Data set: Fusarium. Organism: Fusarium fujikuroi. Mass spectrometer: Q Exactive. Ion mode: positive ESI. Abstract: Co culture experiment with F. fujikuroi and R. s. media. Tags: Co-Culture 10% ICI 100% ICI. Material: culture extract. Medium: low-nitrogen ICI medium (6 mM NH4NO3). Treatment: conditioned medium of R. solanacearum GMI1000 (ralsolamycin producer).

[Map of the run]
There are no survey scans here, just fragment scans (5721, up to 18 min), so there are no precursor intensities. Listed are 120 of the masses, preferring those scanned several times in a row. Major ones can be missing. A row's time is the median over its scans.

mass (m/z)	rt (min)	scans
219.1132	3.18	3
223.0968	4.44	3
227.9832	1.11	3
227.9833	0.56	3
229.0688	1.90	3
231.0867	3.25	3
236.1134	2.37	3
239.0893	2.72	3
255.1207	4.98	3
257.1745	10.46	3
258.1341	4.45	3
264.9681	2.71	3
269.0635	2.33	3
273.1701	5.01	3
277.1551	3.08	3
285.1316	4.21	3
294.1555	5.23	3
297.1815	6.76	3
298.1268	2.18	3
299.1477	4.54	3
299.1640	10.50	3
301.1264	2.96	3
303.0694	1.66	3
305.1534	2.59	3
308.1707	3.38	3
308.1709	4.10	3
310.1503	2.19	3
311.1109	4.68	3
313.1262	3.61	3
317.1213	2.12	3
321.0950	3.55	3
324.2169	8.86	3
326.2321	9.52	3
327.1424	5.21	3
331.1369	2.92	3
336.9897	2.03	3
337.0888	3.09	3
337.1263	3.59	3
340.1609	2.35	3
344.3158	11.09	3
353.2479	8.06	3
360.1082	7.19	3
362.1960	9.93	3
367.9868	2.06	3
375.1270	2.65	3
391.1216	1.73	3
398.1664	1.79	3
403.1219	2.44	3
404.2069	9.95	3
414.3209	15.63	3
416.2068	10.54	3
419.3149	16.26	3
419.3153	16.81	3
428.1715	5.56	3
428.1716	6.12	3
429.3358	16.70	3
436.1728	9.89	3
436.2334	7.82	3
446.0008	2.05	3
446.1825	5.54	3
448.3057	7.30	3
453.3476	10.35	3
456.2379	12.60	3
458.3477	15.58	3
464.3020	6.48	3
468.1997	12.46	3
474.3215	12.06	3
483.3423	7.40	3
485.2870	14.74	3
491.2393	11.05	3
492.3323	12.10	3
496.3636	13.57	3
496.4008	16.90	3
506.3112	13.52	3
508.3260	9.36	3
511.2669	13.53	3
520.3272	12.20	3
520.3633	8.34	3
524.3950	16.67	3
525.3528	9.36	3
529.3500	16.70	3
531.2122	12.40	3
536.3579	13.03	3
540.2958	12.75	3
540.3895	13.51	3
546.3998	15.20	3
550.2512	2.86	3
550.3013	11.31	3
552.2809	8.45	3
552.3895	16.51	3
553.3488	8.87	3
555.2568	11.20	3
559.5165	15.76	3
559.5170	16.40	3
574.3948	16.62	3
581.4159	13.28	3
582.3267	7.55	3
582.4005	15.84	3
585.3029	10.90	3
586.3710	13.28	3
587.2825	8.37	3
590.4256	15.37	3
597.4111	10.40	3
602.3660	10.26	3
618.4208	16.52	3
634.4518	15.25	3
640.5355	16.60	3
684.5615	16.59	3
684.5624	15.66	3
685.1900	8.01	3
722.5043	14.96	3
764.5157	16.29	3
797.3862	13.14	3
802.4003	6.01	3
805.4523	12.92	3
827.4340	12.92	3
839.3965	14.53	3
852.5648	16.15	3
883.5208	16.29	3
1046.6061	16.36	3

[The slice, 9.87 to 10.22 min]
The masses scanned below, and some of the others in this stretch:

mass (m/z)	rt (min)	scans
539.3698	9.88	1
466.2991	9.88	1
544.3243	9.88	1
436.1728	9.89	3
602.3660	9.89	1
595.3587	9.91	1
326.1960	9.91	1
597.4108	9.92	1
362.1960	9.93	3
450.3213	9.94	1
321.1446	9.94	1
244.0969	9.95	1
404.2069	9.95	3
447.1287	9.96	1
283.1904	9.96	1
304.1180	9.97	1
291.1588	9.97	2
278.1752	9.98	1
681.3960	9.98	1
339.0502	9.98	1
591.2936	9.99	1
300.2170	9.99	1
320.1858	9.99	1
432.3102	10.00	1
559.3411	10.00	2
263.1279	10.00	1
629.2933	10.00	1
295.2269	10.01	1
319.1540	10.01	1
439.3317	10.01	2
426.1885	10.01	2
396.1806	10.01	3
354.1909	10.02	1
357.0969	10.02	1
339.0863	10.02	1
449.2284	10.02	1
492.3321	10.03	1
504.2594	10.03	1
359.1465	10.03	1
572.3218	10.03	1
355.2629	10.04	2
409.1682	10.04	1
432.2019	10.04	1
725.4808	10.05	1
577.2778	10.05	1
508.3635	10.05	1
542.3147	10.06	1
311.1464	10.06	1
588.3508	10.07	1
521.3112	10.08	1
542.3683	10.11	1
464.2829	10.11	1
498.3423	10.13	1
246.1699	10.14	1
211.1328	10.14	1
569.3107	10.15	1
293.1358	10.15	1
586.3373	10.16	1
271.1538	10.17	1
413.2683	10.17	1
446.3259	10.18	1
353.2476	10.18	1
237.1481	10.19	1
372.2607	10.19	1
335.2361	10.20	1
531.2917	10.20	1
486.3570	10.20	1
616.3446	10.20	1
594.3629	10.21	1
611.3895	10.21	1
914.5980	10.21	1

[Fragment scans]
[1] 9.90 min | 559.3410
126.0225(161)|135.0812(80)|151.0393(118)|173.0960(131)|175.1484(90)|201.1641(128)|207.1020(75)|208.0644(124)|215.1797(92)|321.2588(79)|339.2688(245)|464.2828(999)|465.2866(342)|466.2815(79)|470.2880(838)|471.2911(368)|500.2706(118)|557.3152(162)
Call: [M+NH4]+ of C28H47NO7S; a weak lead is CC(=O)OC1CCC2(C)C(C1)CC(O)C1C2CCC2(C)C(C(C)CCC(=O)NCCS(=O)(=O)O)CCC12 or something close to it. Class: Steroids and steroid derivatives.
Candidates for C28H47NO7S [M+NH4]+, with the chance of each: CC(=O)OC1CCC2(C)C(C1)CC(O)C1C2CCC2(C)C(C(C)CCC(=O)NCCS(=O)(=O)O)CCC12 (26%); other (74%)
Fragment ions: m/z 126.0225 C2H8NO3S+; m/z 135.0812 C9H11O+; m/z 151.0393 C8H7O3+; m/z 173.0960 C12H13O+; m/z 175.1484 C13H19+; m/z 201.1641 C15H21+; m/z 207.1020 C12H15O3+; m/z 208.0644 C7H14NO4S+; m/z 215.1797 C16H23+; m/z 321.2588 C16H37N2O2S+; m/z 464.2828 C26H42NO4S+; m/z 466.2815 C25H40NO7+; m/z 500.2706 C25H42NO7S+

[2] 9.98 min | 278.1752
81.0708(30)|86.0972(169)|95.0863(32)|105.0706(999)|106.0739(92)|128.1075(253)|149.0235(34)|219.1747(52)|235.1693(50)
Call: Likely formula C16H23NO3 ([M+H]+, ion C16H24NO3+). Class: Carboxylic acids and derivatives.
Fragment ions: m/z 86.0972 C5H12N+; m/z 105.0706 C8H9+; m/z 128.1075 C7H14NO+; m/z 219.1747 C15H23O+; m/z 235.1693 C15H23O2+

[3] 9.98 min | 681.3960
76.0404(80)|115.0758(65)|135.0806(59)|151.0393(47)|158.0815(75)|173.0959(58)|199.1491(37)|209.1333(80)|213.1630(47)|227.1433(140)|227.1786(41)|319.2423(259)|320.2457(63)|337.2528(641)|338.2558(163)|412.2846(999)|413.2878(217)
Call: By mass alone: 158.0815 C7H12NO3+, 115.0758 C6H11O2+. Formula candidates: C35H57N2O11+, score 0.24.

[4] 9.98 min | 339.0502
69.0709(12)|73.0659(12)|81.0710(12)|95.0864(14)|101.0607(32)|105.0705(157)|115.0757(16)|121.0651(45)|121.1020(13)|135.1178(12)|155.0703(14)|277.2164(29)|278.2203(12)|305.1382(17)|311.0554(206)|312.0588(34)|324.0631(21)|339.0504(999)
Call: Mass differences fit CO to 311.0554. By mass alone: 121.0651 C8H9O+, 115.0757 C6H11O2+, 105.0705 C8H9+, 101.0607 C5H9O2+, 95.0864 C7H11+. Formula candidates: C18H11O7+, score 0.65; C13H16NaO7S+, score 0.25. The first would be C18H10O7 as [M+H]+.

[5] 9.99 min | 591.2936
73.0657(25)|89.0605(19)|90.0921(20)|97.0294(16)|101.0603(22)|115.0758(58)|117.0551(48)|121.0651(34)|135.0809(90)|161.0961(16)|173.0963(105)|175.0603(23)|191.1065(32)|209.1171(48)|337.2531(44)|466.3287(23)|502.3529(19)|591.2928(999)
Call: By mass alone: 135.0809 C9H11O+, 121.0651 C8H9O+, 117.0551 C5H9O3+, 115.0758 C6H11O2+, 101.0603 C5H9O2+, 97.0294 C5H5O2+, 90.0921 C4H12NO+, 89.0605 C4H9O2+, 73.0657 C4H9O+. Commonly read as 89.0605 (polyethylene glycol unit), though other structures fit.

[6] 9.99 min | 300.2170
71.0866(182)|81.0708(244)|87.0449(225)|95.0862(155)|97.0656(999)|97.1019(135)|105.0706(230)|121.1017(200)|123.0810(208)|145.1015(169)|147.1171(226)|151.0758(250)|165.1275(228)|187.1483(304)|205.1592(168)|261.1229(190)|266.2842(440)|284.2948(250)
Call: Ion formula probably C16H30NO4+.
Fragment ions: m/z 71.0866 C5H11+; m/z 81.0708 C6H9+; m/z 87.0449 C4H7O2+; m/z 95.0862 C7H11+; m/z 97.0656 C6H9O+; m/z 97.1019 C7H13+; m/z 105.0706 C8H9+; m/z 121.1017 C9H13+; m/z 123.0810 C8H11O+; m/z 145.1015 C11H13+; m/z 147.1171 C11H15+; m/z 151.0758 C9H11O2+; m/z 165.1275 C11H17O+; m/z 187.1483 C14H19+; m/z 205.1592 C14H21O+

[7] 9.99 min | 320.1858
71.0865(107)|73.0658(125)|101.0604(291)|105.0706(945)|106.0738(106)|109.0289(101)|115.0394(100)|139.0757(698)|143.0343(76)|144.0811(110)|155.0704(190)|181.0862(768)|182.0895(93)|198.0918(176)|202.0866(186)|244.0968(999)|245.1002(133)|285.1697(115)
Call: Ion formula probably C18H26NO4+. This ion alone may not settle the call.
Fragment ions: m/z 71.0865 C5H11+; m/z 73.0658 C4H9O+; m/z 101.0604 C5H9O2+; m/z 105.0706 C8H9+; m/z 109.0289 C6H5O2+; m/z 115.0394 C5H7O3+; m/z 139.0757 C8H11O2+; m/z 143.0343 C6H7O4+; m/z 155.0704 C8H11O3+; m/z 181.0862 C10H13O3+; m/z 202.0866 C12H12NO2+

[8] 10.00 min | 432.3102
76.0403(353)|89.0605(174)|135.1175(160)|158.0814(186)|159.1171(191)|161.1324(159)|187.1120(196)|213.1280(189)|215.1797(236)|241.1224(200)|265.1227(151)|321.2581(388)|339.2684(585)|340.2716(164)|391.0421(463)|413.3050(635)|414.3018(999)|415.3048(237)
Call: Composition C26H42NO4+; not identified further.
Fragment ions: m/z 76.0403 C2H6NO2+; m/z 135.1175 C10H15+; m/z 158.0814 C7H12NO3+; m/z 159.1171 C12H15+; m/z 161.1324 C12H17+; m/z 187.1120 C13H15O+; m/z 213.1280 C15H17O+; m/z 215.1797 C16H23+; m/z 321.2581 C24H33+; m/z 339.2684 C24H35O+; m/z 414.3018 C26H40NO3+

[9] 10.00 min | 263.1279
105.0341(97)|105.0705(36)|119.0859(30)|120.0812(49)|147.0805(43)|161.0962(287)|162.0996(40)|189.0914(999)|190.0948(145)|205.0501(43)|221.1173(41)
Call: Likely formula C15H18O4 ([M+H]+, ion C15H19O4+).
Fragment ions: m/z 105.0341 C7H5O+; m/z 147.0805 C10H11O+; m/z 161.0962 C11H13O+; m/z 189.0914 C12H13O2+; m/z 205.0501 C11H9O4+; m/z 221.1173 C13H17O3+

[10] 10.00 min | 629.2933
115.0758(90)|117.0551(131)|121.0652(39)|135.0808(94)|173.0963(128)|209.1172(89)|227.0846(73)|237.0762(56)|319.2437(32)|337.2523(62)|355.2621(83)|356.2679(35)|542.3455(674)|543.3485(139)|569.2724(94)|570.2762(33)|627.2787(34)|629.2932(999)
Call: Mass differences fit C2H4O2 to 569.2724. By mass alone: 135.0808 C9H11O+, 121.0652 C8H9O+, 117.0551 C5H9O3+, 115.0758 C6H11O2+.

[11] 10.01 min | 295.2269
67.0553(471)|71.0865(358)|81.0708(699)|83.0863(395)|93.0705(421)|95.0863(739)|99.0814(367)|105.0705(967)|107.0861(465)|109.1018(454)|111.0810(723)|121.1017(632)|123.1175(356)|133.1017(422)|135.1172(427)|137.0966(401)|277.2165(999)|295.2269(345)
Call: Likely formula C18H30O3 ([M+H]+, ion C18H31O3+).
Fragment ions: m/z 67.0553 C5H7+; m/z 71.0865 C5H11+; m/z 81.0708 C6H9+; m/z 83.0863 C6H11+; m/z 93.0705 C7H9+; m/z 95.0863 C7H11+; m/z 99.0814 C6H11O+; m/z 105.0705 C8H9+; m/z 107.0861 C8H11+; m/z 109.1018 C8H13+; m/z 111.0810 C7H11O+; m/z 121.1017 C9H13+; m/z 123.1175 C9H15+; m/z 133.1017 C10H13+; m/z 135.1172 C10H15+; m/z 137.0966 C9H13O+; m/z 277.2165 C18H29O2+; m/z 295.2269 precursor

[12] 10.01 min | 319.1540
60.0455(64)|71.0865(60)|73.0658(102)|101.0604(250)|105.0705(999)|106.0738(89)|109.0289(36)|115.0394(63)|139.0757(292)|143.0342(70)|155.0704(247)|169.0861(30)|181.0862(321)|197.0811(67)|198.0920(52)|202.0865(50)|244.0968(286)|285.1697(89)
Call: Ion formula probably C18H23O5+. This ion alone may not settle the call.
Fragment ions: m/z 71.0865 C5H11+; m/z 73.0658 C4H9O+; m/z 101.0604 C5H9O2+; m/z 105.0705 C8H9+; m/z 115.0394 C5H7O3+; m/z 139.0757 C8H11O2+; m/z 143.0342 C6H7O4+; m/z 155.0704 C8H11O3+; m/z 181.0862 C10H13O3+; m/z 197.0811 C10H13O4+

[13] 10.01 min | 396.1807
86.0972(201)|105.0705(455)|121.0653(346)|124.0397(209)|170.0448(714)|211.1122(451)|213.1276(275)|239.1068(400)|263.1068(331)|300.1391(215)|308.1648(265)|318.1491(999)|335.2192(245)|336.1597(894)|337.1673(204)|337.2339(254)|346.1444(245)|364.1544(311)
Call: Composition C23H26NO5+; not identified further.
Fragment ions: m/z 86.0972 C5H12N+; m/z 105.0705 C8H9+; m/z 121.0653 C8H9O+; m/z 124.0397 C6H6NO2+; m/z 170.0448 C7H8NO4+; m/z 211.1122 C15H15O+; m/z 213.1276 C15H17O+; m/z 239.1068 C16H15O2+; m/z 263.1068 C18H15O2+; m/z 300.1391 C21H18NO+; m/z 308.1648 C20H22NO2+; m/z 318.1491 C21H20NO2+; m/z 336.1597 C21H22NO3+; m/z 337.1673 C21H23NO3+•; m/z 346.1444 C22H20NO3+; m/z 364.1544 C22H22NO4+

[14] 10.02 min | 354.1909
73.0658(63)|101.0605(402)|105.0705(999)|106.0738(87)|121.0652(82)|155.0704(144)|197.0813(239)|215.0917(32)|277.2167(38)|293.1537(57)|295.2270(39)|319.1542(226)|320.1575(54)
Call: Likely formula C18H24O6 ([M+NH4]+, ion C18H28NO6+).
Fragment ions: m/z 73.0658 C4H9O+; m/z 101.0605 C5H9O2+; m/z 105.0705 C8H9+; m/z 121.0652 C8H9O+; m/z 155.0704 C8H11O3+; m/z 197.0813 C10H13O4+; m/z 319.1542 C18H23O5+

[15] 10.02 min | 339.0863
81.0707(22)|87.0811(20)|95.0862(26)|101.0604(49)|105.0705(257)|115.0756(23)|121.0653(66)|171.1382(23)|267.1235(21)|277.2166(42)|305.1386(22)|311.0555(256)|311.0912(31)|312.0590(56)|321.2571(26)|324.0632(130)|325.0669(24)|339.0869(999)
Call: Ion formula probably C19H15O6+. This ion alone may not settle the call.
Fragment ions: m/z 105.0705 C8H9+; m/z 121.0653 C8H9O+; m/z 311.0555 C17H11O6+; m/z 311.0912 C18H15O5+; m/z 324.0632 C18H12O6+•; m/z 339.0869 precursor

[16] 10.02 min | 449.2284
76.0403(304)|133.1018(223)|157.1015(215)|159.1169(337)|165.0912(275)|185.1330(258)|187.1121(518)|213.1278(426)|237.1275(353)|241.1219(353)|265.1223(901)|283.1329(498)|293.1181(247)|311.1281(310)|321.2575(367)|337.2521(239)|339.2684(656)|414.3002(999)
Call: By mass alone: 159.1169 C12H15+, 157.1015 C12H13+, 133.1018 C10H13+, 76.0403 C2H6NO2+.

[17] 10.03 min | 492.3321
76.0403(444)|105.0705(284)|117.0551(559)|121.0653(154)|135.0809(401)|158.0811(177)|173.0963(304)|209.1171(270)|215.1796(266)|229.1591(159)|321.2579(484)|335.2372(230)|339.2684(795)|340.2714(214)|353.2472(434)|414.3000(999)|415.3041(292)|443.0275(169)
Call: Likely formula C28H45NO6 ([M+H]+, ion C28H46NO6+). Class: Steroids and steroid derivatives.
Fragment ions: m/z 76.0403 C2H6NO2+; m/z 105.0705 C8H9+; m/z 117.0551 C5H9O3+; m/z 121.0653 C8H9O+; m/z 135.0809 C9H11O+; m/z 158.0811 C7H12NO3+; m/z 173.0963 C12H13O+; m/z 209.1171 C12H17O3+; m/z 215.1796 C16H23+; m/z 229.1591 C16H21O+; m/z 339.2684 C24H35O+; m/z 414.3000 C26H40NO3+

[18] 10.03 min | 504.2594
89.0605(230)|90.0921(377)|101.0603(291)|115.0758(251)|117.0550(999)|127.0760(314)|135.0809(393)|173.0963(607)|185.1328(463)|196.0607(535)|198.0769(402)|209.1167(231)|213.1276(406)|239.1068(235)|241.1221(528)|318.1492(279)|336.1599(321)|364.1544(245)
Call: Likely formula C27H37NO8 ([M+H]+, ion C27H38NO8+).
Fragment ions: m/z 90.0921 C4H12NO+; m/z 101.0603 C5H9O2+; m/z 115.0758 C6H11O2+; m/z 117.0550 C5H9O3+; m/z 127.0760 C7H11O2+; m/z 135.0809 C9H11O+; m/z 173.0963 C12H13O+; m/z 185.1328 C14H17+; m/z 196.0607 C9H10NO4+; m/z 198.0769 C9H12NO4+; m/z 213.1276 C15H17O+; m/z 239.1068 C16H15O2+; m/z 241.1221 C16H17O2+; m/z 364.1544 C19H24O7+•

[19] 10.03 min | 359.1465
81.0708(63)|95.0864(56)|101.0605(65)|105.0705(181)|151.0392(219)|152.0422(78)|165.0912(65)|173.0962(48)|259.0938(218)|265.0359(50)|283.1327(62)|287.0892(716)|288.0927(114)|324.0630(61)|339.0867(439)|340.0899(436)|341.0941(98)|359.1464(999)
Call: Elutes with scan 14, and the two masses fit one molecule, C18H24O6, as [M+NH4]+ there and [M+Na]+ here. So this ion is probably C18H24NaO6+.
Fragment ions: m/z 81.0708 C6H9+; m/z 95.0864 C7H11+; m/z 101.0605 C5H9O2+; m/z 105.0705 C8H9+; m/z 151.0392 C8H7O3+; m/z 165.0912 C10H13O2+; m/z 173.0962 C12H13O+; m/z 259.0938 C13H16NaO4+; m/z 287.0892 C14H16NaO5+; m/z 359.1464 precursor

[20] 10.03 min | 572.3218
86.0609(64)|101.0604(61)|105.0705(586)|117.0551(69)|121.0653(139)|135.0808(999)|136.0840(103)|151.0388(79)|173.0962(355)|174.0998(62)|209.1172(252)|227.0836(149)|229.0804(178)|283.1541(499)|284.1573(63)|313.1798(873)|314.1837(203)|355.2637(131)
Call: By mass alone: 135.0808 C9H11O+, 121.0653 C8H9O+, 117.0551 C5H9O3+, 105.0705 C8H9+, 101.0604 C5H9O2+, 86.0609 C4H8NO+.

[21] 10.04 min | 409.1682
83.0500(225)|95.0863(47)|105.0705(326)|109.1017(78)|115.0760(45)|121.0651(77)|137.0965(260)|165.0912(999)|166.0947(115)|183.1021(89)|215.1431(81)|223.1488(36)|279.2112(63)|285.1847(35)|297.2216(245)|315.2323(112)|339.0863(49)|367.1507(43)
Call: By mass alone: 137.0965 C9H13O+, 121.0651 C8H9O+, 109.1017 C8H13+, 105.0705 C8H9+, 83.0500 C5H7O+.

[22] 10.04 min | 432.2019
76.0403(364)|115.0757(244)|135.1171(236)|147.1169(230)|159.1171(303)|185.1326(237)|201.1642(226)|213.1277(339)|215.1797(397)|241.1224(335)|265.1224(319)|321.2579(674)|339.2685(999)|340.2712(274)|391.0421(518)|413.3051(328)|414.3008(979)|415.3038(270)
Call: Ion formula probably C23H30NO7+. This ion alone may not settle the call.
Fragment ions: m/z 76.0403 C2H6NO2+; m/z 115.0757 C6H11O2+; m/z 135.1171 C10H15+; m/z 147.1169 C11H15+; m/z 159.1171 C12H15+; m/z 185.1326 C14H17+; m/z 201.1642 C15H21+; m/z 213.1277 C15H17O+; m/z 215.1797 C16H23+; m/z 241.1224 C16H17O2+; m/z 265.1224 C18H17O2+

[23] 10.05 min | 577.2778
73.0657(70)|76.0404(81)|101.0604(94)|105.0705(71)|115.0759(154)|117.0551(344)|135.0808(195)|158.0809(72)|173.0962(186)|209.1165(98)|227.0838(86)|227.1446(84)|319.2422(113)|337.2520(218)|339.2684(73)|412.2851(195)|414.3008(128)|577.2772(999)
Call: By mass alone: 135.0808 C9H11O+, 117.0551 C5H9O3+, 115.0759 C6H11O2+, 105.0705 C8H9+, 101.0604 C5H9O2+, 73.0657 C4H9O+.

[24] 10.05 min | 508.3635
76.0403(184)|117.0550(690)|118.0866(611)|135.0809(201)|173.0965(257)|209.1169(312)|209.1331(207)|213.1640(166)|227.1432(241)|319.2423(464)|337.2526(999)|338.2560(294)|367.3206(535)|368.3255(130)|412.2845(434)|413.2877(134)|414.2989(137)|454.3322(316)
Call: Ion formula probably C29H50NO6+. Class: Steroids and steroid derivatives.
Fragment ions: m/z 76.0403 C2H6NO2+; m/z 117.0550 C5H9O3+; m/z 118.0866 C5H12NO2+; m/z 135.0809 C9H11O+; m/z 173.0965 C12H13O+; m/z 209.1169 C12H17O3+; m/z 209.1331 C16H17+; m/z 213.1640 C16H21+; m/z 227.1432 C16H19O+; m/z 367.3206 C23H43O3+; m/z 412.2845 C26H38NO3+; m/z 454.3322 C29H44NO3+

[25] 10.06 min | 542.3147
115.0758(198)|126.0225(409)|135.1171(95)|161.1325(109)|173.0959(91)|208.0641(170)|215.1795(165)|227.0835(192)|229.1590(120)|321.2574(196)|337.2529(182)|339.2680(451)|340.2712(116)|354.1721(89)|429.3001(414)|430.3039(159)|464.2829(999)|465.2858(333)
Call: Appears at about the same time as scan 1, and the two masses fit one molecule, C28H47NO7S, as [M+NH4]+ there and [M+H]+ here. That would make the ion C28H48NO7S+.
Candidates for C28H47NO7S [M+H]+, with the chance of each: CC(=O)OC1CCC2(C)C(C1)CC(O)C1C2CCC2(C)C(C(C)CCC(=O)NCCS(=O)(=O)O)CCC12 (9%); CC(=O)OC1CCC2(C)C(CCC3C2CC(O)C2(C)C(C(C)CCC(=O)NCCS(=O)(=O)O)CCC32)C1 (in silico) (3%); other (88%)
Fragment ions: m/z 115.0758 C6H11O2+; m/z 126.0225 C2H8NO3S+; m/z 135.1171 C10H15+; m/z 161.1325 C12H17+; m/z 173.0959 C12H13O+; m/z 208.0641 C7H14NO4S+; m/z 215.1795 C16H23+; m/z 229.1590 C16H21O+; m/z 339.2680 C24H35O+; m/z 429.3001 C27H41O4+; m/z 464.2829 C26H42NO4S+

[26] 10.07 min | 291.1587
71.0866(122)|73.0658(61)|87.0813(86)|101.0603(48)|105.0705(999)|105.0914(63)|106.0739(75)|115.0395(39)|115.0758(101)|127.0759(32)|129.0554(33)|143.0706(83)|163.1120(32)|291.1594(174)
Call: Composition C17H23O4+; not identified further.
Fragment ions: m/z 71.0866 C5H11+; m/z 73.0658 C4H9O+; m/z 87.0813 C5H11O+; m/z 101.0603 C5H9O2+; m/z 105.0705 C8H9+; m/z 105.0914 C5H13O2+; m/z 115.0758 C6H11O2+; m/z 143.0706 C7H11O3+; m/z 291.1594 precursor

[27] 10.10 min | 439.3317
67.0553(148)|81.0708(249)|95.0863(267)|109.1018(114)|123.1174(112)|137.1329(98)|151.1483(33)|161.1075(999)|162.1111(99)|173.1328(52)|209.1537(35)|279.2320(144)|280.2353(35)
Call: Ion formula probably C28H43N2O2+.
Fragment ions: m/z 67.0553 C5H7+; m/z 81.0708 C6H9+; m/z 95.0863 C7H11+; m/z 109.1018 C8H13+; m/z 123.1174 C9H15+; m/z 137.1329 C10H17+; m/z 161.1075 C10H13N2+; m/z 173.1328 C13H17+; m/z 279.2320 C18H31O2+

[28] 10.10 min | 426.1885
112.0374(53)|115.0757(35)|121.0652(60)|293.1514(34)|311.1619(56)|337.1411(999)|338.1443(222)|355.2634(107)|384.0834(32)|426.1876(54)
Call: Likely formula C22H29NO6 ([M+Na]+, ion C22H29NNaO6+).
Fragment ions: m/z 112.0374 C3H7NNaO2+; m/z 121.0652 C8H9O+; m/z 311.1619 C18H24NaO3+; m/z 337.1411 C19H22NaO4+; m/z 426.1876 precursor

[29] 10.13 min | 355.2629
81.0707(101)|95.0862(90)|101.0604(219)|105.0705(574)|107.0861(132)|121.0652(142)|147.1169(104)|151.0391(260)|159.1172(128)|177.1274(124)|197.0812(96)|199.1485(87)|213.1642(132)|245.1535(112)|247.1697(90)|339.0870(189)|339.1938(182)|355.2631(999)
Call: Composition C24H35O2+; not identified further. May be an in-source fragment.
Fragment ions: m/z 81.0707 C6H9+; m/z 95.0862 C7H11+; m/z 101.0604 C5H9O2+; m/z 105.0705 C8H9+; m/z 107.0861 C8H11+; m/z 121.0652 C8H9O+; m/z 147.1169 C11H15+; m/z 159.1172 C12H15+; m/z 177.1274 C12H17O+; m/z 199.1485 C15H19+; m/z 213.1642 C16H21+; m/z 245.1535 C16H21O2+; m/z 247.1697 C16H23O2+; m/z 355.2631 precursor

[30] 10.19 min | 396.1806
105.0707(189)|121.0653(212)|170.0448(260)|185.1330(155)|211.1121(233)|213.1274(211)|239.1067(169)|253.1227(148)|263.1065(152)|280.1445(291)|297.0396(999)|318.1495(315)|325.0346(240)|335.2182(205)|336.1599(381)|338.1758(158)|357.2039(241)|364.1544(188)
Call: Composition C23H26NO5+; not identified further.
Fragment ions: m/z 105.0707 C8H9+; m/z 121.0653 C8H9O+; m/z 170.0448 C7H8NO4+; m/z 185.1330 C14H17+; m/z 211.1121 C15H15O+; m/z 213.1274 C15H17O+; m/z 239.1067 C16H15O2+; m/z 253.1227 C17H17O2+; m/z 263.1065 C18H15O2+; m/z 318.1495 C21H20NO2+; m/z 336.1599 C21H22NO3+; m/z 338.1758 C21H24NO3+; m/z 364.1544 C22H22NO4+

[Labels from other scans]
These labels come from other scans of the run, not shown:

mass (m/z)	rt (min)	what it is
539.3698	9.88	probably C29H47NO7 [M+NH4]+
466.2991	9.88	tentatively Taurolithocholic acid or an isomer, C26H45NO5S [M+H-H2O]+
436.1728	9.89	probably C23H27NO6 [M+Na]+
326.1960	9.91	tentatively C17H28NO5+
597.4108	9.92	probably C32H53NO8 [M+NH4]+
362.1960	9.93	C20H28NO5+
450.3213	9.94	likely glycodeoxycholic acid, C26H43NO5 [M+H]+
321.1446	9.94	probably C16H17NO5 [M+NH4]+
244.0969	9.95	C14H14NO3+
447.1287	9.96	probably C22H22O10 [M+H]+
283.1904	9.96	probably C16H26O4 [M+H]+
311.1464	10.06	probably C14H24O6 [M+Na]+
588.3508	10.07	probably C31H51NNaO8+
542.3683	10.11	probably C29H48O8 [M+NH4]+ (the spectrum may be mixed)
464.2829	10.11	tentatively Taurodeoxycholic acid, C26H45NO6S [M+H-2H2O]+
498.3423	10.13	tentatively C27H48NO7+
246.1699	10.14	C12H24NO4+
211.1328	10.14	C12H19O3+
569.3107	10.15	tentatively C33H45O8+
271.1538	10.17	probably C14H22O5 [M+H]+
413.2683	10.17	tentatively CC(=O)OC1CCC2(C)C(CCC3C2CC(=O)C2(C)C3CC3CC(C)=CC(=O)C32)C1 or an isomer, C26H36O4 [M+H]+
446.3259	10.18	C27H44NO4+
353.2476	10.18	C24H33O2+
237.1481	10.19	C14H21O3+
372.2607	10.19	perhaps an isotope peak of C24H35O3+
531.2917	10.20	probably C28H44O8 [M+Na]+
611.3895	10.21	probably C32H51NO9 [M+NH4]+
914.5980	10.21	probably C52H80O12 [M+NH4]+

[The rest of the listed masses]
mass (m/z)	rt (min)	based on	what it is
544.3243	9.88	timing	probably [M+Na]+ of the molecule that gives 539.3698 (C29H47NO7)
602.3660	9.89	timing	probably [M+Na]+ of the molecule that gives 597.4108 (C32H53NO8)
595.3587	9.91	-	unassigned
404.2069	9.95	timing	probably [M+H]+ of the molecule that gives 426.1885 (C22H29NO6)
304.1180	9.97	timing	probably [M+H]+ of the molecule that gives 321.1446 (C16H17NO5)
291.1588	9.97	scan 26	C17H23O4+
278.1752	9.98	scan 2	probably C16H23NO3 [M+H]+
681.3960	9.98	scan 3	unassigned
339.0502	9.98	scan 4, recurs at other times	unassigned (perhaps background, or a peak's tail)
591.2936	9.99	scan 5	unassigned
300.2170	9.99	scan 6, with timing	probably [M+NH4]+ of the molecule that gives 283.1904 (C16H26O4)
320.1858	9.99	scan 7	tentatively C18H26NO4+
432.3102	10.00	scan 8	C26H42NO4+
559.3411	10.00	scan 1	tentatively CC(=O)OC1CCC2(C)C(C1)CC(O)C1C2CCC2(C)C(C(C)CCC(=O)NCCS(=O)(=O)O)CCC12 or an isomer, C28H47NO7S [M+NH4]+
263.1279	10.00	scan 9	probably C15H18O4 [M+H]+
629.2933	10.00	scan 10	unassigned
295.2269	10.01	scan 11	probably C18H30O3 [M+H]+
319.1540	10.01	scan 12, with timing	probably [M+H-H2O]+ of the molecule that gives 354.1909 (C18H24O6)
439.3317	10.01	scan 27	tentatively C28H43N2O2+
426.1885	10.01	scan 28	probably C22H29NO6 [M+Na]+
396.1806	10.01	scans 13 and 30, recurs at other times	C23H26NO5+ (perhaps background, or a peak's tail)
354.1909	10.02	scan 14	probably C18H24O6 [M+NH4]+
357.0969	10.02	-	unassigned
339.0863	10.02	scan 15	tentatively C19H15O6+
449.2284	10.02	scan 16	unassigned
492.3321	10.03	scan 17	probably C28H45NO6 [M+H]+
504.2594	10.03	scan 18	probably C27H37NO8 [M+H]+
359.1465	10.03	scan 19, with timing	probably [M+Na]+ of the molecule that gives 354.1909 (C18H24O6)
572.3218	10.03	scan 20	unassigned
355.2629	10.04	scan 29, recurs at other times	C24H35O2+ (perhaps background, or a peak's tail)
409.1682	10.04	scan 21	unassigned
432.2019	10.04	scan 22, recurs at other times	tentatively C23H30NO7+ (perhaps background, or a peak's tail)
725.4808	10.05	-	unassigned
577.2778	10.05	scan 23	unassigned
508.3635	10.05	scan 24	tentatively C29H50NO6+
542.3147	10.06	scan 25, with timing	probably [M+H]+ of the molecule that gives 559.3411 (C28H47NO7S)
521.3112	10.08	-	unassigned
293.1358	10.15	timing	probably [M+Na]+ of the molecule that gives 271.1538 (C14H22O5)
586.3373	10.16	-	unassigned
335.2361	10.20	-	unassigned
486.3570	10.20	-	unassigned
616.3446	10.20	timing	probably [M+Na]+ of the molecule that gives 611.3895 (C32H51NO9)
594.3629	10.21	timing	probably [M+H]+ of the molecule that gives 611.3895 (C32H51NO9)

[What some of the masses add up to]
- At 9.88 min, 2 masses probably come from one molecule, C29H47NO7: 539.3698 [M+NH4]+ and 544.3243 [M+Na]+.
- At 9.92 min, 2 masses probably come from one molecule, C32H53NO8: 597.4108 [M+NH4]+ and 602.3660 [M+Na]+.
- At 9.94 min, 2 masses probably come from one molecule, C16H17NO5: 321.1446 [M+NH4]+ and 304.1180 [M+H]+.
- At 9.96 min, 2 masses probably come from one molecule, C16H26O4: 283.1904 [M+H]+ and 300.2170 [M+NH4]+.
- At 10.00 min, 2 masses probably come from one molecule, tentatively CC(=O)OC1CCC2(C)C(C1)CC(O)C1C2CCC2(C)C(C(C)CCC(=O)NCCS(=O)(=O)O)CCC12 or an isomer (C28H47NO7S): 559.3411 [M+NH4]+ and 542.3147 [M+H]+.
- At 10.01 min, 2 masses probably come from one molecule, C22H29NO6: 426.1885 [M+Na]+ and 404.2069 [M+H]+.
- At 10.02 min, 3 masses probably come from one molecule, C18H24O6: 354.1909 [M+NH4]+, 359.1465 [M+Na]+ and 319.1540 [M+H-H2O]+.
- At 10.17 min, 2 masses probably come from one molecule, C14H22O5: 271.1538 [M+H]+ and 293.1358 [M+Na]+.
- At 10.21 min, 3 masses probably come from one molecule, C32H51NO9: 611.3895 [M+NH4]+, 594.3629 [M+H]+ and 616.3446 [M+Na]+.